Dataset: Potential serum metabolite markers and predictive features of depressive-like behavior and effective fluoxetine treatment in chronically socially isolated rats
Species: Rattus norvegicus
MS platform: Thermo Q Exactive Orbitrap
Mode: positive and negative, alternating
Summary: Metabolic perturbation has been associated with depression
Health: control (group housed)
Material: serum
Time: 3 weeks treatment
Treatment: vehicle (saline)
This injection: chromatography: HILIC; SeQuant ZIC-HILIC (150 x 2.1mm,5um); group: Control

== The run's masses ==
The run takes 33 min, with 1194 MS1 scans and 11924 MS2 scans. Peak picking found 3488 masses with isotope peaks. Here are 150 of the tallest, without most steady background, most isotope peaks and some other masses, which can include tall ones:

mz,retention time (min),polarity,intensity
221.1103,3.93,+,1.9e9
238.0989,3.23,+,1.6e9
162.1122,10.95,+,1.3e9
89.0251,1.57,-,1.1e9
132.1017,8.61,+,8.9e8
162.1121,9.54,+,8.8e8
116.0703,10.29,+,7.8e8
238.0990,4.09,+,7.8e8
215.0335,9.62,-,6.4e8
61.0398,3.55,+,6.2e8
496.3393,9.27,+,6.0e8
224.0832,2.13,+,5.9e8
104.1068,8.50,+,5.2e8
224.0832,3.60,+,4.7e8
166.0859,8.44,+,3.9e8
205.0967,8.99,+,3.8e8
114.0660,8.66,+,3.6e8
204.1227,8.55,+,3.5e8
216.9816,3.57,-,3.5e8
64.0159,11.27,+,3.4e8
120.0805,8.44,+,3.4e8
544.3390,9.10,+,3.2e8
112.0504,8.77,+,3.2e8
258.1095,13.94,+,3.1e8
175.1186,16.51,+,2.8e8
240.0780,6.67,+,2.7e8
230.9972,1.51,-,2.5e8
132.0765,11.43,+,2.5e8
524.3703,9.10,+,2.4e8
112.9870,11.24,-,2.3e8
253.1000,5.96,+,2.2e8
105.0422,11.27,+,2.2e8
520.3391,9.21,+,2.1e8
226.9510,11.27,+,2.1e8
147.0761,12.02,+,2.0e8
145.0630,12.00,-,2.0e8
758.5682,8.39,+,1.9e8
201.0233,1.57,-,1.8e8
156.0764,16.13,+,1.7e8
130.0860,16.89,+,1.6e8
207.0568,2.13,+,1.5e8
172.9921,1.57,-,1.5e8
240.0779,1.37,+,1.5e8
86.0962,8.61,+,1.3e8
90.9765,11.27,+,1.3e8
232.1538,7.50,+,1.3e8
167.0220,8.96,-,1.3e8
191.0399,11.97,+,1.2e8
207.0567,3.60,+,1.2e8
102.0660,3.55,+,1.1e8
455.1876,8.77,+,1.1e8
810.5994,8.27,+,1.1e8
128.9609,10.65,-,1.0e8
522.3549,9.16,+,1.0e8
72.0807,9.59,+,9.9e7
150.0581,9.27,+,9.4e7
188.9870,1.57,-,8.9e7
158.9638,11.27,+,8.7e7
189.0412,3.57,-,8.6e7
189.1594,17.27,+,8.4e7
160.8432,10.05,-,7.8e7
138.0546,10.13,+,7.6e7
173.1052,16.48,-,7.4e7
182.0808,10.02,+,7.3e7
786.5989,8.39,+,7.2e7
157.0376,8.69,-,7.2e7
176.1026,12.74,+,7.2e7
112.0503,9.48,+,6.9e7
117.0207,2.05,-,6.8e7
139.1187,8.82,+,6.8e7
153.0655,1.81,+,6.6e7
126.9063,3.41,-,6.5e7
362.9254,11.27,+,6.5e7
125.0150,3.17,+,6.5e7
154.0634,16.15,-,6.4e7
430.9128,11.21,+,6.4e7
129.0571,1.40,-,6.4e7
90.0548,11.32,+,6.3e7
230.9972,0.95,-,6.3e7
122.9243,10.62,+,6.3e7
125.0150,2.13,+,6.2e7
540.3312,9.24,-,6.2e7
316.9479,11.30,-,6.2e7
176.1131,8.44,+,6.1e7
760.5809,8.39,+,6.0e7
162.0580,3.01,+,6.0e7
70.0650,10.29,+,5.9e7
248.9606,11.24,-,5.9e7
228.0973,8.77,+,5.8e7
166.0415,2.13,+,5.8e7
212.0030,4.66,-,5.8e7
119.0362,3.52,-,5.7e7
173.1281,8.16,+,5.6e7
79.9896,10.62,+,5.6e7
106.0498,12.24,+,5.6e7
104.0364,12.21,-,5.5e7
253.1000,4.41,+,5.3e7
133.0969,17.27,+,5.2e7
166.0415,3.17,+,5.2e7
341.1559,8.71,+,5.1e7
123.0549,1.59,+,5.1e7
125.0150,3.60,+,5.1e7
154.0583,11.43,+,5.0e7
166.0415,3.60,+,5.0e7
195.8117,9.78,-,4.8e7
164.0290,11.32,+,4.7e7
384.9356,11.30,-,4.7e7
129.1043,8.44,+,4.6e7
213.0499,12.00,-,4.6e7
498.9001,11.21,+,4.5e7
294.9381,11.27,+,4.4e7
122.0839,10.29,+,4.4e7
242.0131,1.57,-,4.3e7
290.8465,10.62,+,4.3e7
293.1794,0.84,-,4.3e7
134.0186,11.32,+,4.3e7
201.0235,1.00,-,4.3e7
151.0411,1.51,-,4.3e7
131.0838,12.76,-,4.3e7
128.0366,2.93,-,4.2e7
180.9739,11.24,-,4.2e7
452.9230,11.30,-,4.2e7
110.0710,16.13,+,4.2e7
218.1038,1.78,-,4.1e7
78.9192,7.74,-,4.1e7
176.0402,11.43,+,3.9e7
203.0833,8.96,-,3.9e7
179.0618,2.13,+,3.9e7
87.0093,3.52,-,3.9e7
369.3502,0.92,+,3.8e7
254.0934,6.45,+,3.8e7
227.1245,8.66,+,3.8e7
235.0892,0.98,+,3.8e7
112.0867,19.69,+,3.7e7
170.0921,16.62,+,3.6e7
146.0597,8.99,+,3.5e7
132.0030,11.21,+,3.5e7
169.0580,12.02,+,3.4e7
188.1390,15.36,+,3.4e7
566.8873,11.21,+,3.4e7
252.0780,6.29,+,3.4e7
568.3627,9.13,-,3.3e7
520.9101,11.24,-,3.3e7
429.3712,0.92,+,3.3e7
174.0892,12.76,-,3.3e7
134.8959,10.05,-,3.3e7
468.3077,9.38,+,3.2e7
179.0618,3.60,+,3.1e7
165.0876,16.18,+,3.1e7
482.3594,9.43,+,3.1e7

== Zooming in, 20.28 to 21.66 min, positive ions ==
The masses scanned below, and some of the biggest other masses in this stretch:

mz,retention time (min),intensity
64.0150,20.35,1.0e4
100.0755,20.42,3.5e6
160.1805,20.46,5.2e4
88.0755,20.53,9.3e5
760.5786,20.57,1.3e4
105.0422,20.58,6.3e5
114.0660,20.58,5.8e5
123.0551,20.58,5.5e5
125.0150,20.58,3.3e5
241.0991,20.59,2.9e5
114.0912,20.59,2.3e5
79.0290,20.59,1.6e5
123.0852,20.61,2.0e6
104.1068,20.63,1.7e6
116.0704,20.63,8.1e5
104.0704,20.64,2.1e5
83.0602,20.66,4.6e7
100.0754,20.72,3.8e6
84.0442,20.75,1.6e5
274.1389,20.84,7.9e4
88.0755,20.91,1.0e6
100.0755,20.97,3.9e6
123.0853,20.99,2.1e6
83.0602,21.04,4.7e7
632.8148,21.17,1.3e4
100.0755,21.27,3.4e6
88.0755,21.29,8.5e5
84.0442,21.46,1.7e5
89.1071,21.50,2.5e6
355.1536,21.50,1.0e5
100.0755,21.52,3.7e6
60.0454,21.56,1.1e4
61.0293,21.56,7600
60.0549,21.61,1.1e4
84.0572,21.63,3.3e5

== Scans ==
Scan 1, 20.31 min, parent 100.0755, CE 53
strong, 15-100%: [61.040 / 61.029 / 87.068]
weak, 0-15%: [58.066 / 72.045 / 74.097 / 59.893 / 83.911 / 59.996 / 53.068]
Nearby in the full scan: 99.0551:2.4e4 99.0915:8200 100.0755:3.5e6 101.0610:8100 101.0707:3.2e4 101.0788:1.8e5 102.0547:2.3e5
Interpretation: The ion is C5H10NO+. A better scan would help confirm this. Some main peaks are unassigned, so the spectrum may be mixed.

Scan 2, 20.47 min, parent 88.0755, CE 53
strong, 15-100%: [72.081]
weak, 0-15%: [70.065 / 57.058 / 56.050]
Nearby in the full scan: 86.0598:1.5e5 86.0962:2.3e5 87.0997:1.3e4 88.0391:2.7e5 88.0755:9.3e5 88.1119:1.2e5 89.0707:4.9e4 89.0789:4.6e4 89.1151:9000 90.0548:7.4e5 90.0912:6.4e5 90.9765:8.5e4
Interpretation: Ion C4H10NO+, likely [M+H]+ of C4H9NO; structure open.

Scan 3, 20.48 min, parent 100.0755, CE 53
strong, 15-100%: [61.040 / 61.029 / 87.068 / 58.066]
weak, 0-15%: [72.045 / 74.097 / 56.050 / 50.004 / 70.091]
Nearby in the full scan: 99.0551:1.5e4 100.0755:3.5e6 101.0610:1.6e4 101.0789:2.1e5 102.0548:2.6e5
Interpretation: The ion is C5H10NO+. Some main peaks are unassigned, so the spectrum may be mixed.

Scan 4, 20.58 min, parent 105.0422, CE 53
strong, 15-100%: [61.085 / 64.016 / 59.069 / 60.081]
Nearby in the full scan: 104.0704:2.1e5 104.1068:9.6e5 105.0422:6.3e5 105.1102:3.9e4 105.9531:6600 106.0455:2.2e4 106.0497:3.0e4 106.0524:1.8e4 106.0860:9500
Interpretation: The ion is C4H6N2Na+. Another ion of the same compound would help confirm this.

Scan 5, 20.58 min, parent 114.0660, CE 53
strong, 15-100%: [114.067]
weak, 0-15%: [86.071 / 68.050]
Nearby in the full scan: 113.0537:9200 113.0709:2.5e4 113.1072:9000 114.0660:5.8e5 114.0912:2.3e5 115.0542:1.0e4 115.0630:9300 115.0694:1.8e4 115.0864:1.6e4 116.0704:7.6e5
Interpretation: Ion C4H8N3O+, likely [M+H]+ of C4H7N3O; structure open. A better scan would help confirm this. Estimated probability 0.74.
Ranked candidates: Creatinine, CN1CC(=O)NC1=N as [M+H]+ (0.25); Creatine, CN(CC(=O)O)C(=N)N as [M+H-H2O]+ (0.05); (4-methyltriazol-4-yl)methanol, CC1(CO)C=NN=N1 as [M+H]+ (0.03); other (0.67)
Peaks: m/z 86.071 C3H8N3+; m/z 114.067 C4H8N3O+ precursor

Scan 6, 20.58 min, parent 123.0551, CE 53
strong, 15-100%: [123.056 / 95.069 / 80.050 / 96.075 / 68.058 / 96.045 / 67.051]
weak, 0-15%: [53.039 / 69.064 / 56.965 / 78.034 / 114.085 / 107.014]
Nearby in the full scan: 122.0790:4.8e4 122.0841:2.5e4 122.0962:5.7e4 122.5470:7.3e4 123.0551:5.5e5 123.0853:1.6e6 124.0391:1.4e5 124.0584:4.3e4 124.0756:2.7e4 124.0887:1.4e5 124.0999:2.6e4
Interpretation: The ion is C6H7N2O+. The spectrum may be mixed.

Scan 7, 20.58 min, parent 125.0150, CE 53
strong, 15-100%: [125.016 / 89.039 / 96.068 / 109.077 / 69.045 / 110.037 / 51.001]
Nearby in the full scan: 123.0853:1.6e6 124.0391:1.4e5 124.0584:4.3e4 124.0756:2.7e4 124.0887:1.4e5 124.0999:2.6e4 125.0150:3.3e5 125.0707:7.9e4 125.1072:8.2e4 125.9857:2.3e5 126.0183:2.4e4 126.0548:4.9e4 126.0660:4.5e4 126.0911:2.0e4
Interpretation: The ion is C7H6Cl+. A better scan would help confirm this.

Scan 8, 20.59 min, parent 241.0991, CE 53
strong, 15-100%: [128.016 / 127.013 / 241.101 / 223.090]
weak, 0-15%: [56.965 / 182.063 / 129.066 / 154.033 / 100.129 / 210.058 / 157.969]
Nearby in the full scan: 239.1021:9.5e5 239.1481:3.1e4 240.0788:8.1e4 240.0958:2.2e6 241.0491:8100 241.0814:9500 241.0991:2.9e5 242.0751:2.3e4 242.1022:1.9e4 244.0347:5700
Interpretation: Neutral losses: H2O to 223.090, CH5N to 210.058.

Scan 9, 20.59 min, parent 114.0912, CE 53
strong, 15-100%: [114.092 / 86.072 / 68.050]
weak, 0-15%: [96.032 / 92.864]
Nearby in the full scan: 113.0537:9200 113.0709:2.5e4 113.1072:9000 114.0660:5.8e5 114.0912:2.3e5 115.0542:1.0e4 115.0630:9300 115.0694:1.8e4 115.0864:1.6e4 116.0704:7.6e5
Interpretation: Ion C6H12NO+, likely [M+H]+ of C6H11NO; structure open. The spectrum may be mixed.

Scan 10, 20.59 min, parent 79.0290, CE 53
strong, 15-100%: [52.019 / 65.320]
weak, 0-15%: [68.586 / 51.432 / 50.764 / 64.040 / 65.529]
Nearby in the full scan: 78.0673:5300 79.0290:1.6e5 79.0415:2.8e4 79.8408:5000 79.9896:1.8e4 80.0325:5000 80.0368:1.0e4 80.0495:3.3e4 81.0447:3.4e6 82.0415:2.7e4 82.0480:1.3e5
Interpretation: Tentative composition C4H3N2+. A better scan would help confirm this. Estimated probability 0.88.
Ranked candidates for C4H2N2 [M+H]+: fumaronitrile, N#CC=CC#N (0.10); other (0.90)
Peaks: m/z 52.019 C3H2N+

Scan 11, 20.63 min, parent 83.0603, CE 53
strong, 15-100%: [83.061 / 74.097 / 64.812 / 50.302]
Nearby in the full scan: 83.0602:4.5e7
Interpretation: The ion is C4H7N2+. A better scan would help confirm this.

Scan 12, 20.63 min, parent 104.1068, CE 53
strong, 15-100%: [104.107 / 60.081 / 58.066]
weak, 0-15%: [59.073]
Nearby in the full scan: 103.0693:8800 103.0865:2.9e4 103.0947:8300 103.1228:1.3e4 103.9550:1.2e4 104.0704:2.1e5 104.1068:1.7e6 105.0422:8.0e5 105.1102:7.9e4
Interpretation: [M]+ of C5H14NO; best candidate, uncertain: Choline, C[N+](C)(C)CCO. Estimated probability 0.67. Class: Organonitrogen compounds.
Ranked candidates for C5H14NO [M]+: Choline, C[N+](C)(C)CCO (0.67); other (0.33)
Peaks: m/z 58.066 C3H8N+; m/z 60.081 C3H10N+; m/z 104.107 C5H14NO+ precursor

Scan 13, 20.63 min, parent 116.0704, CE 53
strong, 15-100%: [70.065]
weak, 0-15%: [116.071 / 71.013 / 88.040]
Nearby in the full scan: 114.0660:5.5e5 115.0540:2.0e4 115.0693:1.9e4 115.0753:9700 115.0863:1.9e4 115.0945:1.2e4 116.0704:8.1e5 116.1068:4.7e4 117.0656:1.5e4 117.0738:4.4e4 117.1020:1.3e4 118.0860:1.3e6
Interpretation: [M+H]+ of C5H9NO2; best candidate, uncertain: Proline, O=C(O)C1CCCN1. Estimated probability 0.58. Class: Carboxylic acids and derivatives.
Ranked candidates for C5H9NO2 [M+H]+: Proline, O=C(O)C1CCCN1 (0.58); other (0.42)
Peaks: m/z 70.065 C4H8N+; m/z 71.013 C3H3O2+; m/z 116.071 C5H10NO2+ precursor

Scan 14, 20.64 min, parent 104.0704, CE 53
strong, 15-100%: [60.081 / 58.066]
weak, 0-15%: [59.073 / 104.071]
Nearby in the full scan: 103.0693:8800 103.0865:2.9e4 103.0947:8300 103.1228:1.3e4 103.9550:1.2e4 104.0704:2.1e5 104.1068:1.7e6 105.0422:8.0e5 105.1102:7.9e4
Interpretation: Ion C4H10NO2+, likely [M+H]+ of C4H9NO2; structure open. Estimated probability 0.74. The spectrum may be mixed.
Peaks: m/z 58.066 C3H8N+; m/z 60.081 C3H10N+; m/z 104.071 C4H10NO2+ precursor

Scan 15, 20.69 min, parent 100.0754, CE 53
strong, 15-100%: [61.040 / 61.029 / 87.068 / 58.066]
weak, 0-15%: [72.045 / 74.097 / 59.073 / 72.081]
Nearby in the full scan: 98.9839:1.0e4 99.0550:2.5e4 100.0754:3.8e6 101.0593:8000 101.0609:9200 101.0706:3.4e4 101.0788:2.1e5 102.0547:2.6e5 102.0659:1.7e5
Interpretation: The ion is C5H10NO+. Some main peaks are unassigned, so the spectrum may be mixed.

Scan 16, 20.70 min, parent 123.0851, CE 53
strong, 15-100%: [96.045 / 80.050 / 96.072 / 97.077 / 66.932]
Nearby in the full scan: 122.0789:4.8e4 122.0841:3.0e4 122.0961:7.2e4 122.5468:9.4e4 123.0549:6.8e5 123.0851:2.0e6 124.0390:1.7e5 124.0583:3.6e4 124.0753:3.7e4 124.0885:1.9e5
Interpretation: No confident match or formula.

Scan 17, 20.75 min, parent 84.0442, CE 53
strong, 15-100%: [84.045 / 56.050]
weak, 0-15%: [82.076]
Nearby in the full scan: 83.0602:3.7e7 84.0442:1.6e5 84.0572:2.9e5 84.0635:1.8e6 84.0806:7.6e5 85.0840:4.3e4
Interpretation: Ion C4H6NO+, likely [M+H]+ of C4H5NO; structure open. Estimated probability 0.89. The spectrum may be mixed.
Peaks: m/z 56.050 C3H6N+; m/z 84.045 C4H6NO+ precursor

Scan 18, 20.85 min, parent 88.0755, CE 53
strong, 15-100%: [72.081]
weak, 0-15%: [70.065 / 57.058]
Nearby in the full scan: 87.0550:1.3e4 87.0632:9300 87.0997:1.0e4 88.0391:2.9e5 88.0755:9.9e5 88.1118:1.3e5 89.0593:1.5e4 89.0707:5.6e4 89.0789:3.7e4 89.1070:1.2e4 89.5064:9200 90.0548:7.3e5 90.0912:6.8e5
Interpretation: Ion C4H10NO+, likely [M+H]+ of C4H9NO; structure open.

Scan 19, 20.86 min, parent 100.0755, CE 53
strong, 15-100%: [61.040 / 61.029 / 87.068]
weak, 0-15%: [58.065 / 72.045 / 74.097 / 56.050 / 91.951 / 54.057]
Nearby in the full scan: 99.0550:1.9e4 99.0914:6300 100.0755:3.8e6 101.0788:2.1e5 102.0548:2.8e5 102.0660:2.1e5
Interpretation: The ion is C5H10NO+. Some main peaks are unassigned, so the spectrum may be mixed.

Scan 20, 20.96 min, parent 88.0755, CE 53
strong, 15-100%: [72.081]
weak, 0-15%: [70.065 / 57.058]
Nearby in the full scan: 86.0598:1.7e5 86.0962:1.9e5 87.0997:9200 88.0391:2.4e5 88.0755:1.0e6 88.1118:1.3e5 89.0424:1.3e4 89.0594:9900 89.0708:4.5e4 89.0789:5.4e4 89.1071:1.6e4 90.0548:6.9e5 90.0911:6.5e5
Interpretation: Ion C4H10NO+, likely [M+H]+ of C4H9NO; structure open.

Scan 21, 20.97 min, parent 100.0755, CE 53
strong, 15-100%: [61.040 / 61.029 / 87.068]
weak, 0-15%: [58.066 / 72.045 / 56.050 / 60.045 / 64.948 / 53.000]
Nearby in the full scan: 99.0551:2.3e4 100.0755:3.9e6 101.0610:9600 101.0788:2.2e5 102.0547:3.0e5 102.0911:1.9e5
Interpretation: The ion is C5H10NO+. Some main peaks are unassigned, so the spectrum may be mixed.

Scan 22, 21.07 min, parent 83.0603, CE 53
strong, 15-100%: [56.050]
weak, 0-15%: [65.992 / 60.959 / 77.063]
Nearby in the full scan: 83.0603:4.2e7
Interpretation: Ion C4H7N2+, likely [M+H]+ of C4H6N2; structure open. Estimated probability 0.77.
Ranked candidates for C4H6N2 [M+H]+: Fomepizole, Cc1cn[nH]c1 (0.41); 1-Methylimidazole, Cn1ccnc1 (0.13); 4-methylimidazole, Cc1cnc[nH]1 (0.06); other (0.40)
Peaks: m/z 56.050 C3H6N+

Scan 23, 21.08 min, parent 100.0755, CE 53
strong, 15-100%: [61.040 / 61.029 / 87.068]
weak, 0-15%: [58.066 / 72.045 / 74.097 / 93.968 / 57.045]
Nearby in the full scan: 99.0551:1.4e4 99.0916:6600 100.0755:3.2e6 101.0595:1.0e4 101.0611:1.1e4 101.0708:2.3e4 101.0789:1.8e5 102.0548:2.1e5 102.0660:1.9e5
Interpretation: The ion is C5H10NO+. A better scan would help confirm this. Some main peaks are unassigned, so the spectrum may be mixed.

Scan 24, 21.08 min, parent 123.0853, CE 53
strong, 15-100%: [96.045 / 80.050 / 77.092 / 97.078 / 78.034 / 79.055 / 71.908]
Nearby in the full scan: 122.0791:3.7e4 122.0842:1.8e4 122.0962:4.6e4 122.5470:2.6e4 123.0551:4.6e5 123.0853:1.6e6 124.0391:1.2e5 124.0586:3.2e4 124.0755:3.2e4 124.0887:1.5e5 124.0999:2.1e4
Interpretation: No confident match or formula.

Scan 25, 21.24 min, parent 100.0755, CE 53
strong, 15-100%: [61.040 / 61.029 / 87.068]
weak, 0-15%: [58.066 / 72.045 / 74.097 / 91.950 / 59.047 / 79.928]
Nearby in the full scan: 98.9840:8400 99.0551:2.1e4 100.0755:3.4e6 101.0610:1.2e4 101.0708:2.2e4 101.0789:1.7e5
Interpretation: The ion is C5H10NO+. A better scan would help confirm this. Some main peaks are unassigned, so the spectrum may be mixed.

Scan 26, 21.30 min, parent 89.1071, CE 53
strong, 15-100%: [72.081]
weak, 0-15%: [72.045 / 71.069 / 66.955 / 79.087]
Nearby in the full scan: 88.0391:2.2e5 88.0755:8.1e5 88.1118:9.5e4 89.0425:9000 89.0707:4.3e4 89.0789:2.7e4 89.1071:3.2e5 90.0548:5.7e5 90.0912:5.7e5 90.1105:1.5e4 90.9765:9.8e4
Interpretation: C4H12N2, seen as [M+H]+; assigned to Putrescine, NCCCCN. Estimated probability 0.91. Class: Organonitrogen compounds.
Ranked candidates for C4H12N2 [M+H]+: Putrescine, NCCCCN (0.91); other (0.09)
Peaks: m/z 72.081 C4H10N+

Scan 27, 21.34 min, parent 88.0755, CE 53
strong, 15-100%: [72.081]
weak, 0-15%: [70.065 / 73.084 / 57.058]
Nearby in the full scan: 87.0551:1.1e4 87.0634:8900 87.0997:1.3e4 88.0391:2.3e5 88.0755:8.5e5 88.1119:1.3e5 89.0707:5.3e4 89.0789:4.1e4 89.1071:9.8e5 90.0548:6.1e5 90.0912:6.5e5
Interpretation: Ion C4H10NO+, likely [M+H]+ of C4H9NO; structure open.

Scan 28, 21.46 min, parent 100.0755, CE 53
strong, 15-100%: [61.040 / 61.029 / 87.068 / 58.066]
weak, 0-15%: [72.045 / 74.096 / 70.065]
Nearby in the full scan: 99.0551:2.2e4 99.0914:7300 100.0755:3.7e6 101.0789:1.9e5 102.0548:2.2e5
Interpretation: The ion is C5H10NO+. Some main peaks are unassigned, so the spectrum may be mixed.

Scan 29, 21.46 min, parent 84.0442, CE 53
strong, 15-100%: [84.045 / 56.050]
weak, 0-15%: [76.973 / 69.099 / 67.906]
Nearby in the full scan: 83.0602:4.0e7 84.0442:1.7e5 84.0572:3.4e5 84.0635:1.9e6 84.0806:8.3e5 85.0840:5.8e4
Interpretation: The ion is C4H6NO+. Estimated probability 0.95.
Peaks: m/z 56.050 C3H6N+; m/z 84.045 C4H6NO+ precursor

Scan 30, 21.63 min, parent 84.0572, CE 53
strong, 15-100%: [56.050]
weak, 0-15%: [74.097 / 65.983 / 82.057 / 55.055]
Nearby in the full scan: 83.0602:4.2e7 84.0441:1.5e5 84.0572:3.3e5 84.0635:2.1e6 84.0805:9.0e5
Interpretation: Unknown. The spectrum may be mixed.

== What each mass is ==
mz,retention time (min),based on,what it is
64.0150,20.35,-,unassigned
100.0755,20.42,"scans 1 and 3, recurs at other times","probably C5H10NO+ (the spectrum may be mixed) (perhaps background, or a peak's tail)"
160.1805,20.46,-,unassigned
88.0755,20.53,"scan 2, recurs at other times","probably C4H9NO [M+H]+ (perhaps background, or a peak's tail)"
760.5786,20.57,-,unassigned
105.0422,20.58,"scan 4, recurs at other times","probably C4H6N2Na+ (perhaps background, or a peak's tail)"
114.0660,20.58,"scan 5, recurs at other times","probably C4H7N3O [M+H]+ (perhaps background, or a peak's tail)"
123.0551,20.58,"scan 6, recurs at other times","probably C6H7N2O+ (the spectrum may be mixed) (perhaps background, or a peak's tail)"
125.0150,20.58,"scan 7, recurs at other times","probably C7H6Cl+ (perhaps background, or a peak's tail)"
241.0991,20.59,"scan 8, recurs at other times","unassigned (perhaps background, or a peak's tail)"
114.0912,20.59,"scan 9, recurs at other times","probably C6H11NO [M+H]+ (the spectrum may be mixed) (perhaps background, or a peak's tail)"
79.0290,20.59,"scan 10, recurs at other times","tentatively C4H3N2+ (perhaps background, or a peak's tail)"
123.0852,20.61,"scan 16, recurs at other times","unassigned (perhaps background, or a peak's tail)"
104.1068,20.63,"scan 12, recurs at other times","tentatively Choline, C5H14NO [M]+ (perhaps background, or a peak's tail)"
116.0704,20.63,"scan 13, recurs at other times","tentatively Proline, C5H9NO2 [M+H]+ (perhaps background, or a peak's tail)"
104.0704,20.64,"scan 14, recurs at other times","probably C4H9NO2 [M+H]+ (the spectrum may be mixed) (perhaps background, or a peak's tail)"
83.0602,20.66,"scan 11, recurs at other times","probably C4H7N2+ (perhaps background, or a peak's tail)"
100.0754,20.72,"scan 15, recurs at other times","probably C5H10NO+ (the spectrum may be mixed) (perhaps background, or a peak's tail)"
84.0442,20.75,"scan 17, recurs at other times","probably C4H5NO [M+H]+ (the spectrum may be mixed) (perhaps background, or a peak's tail)"
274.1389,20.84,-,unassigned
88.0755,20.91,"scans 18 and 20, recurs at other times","probably C4H9NO [M+H]+ (perhaps background, or a peak's tail)"
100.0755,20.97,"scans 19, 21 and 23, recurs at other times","probably C5H10NO+ (the spectrum may be mixed) (perhaps background, or a peak's tail)"
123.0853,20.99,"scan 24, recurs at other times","unassigned (perhaps background, or a peak's tail)"
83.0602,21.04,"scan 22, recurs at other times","probably C4H6N2 [M+H]+ (perhaps background, or a peak's tail)"
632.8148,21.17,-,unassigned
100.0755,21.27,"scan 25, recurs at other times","probably C5H10NO+ (the spectrum may be mixed) (perhaps background, or a peak's tail)"
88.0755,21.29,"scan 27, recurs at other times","probably C4H9NO [M+H]+ (perhaps background, or a peak's tail)"
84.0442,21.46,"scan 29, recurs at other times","C4H6NO+ (perhaps background, or a peak's tail)"
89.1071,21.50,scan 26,"Putrescine, C4H12N2 [M+H]+"
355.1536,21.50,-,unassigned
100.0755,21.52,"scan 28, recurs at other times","probably C5H10NO+ (the spectrum may be mixed) (perhaps background, or a peak's tail)"
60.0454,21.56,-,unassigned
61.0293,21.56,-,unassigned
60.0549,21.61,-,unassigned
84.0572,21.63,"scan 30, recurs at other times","unassigned (perhaps background, or a peak's tail)"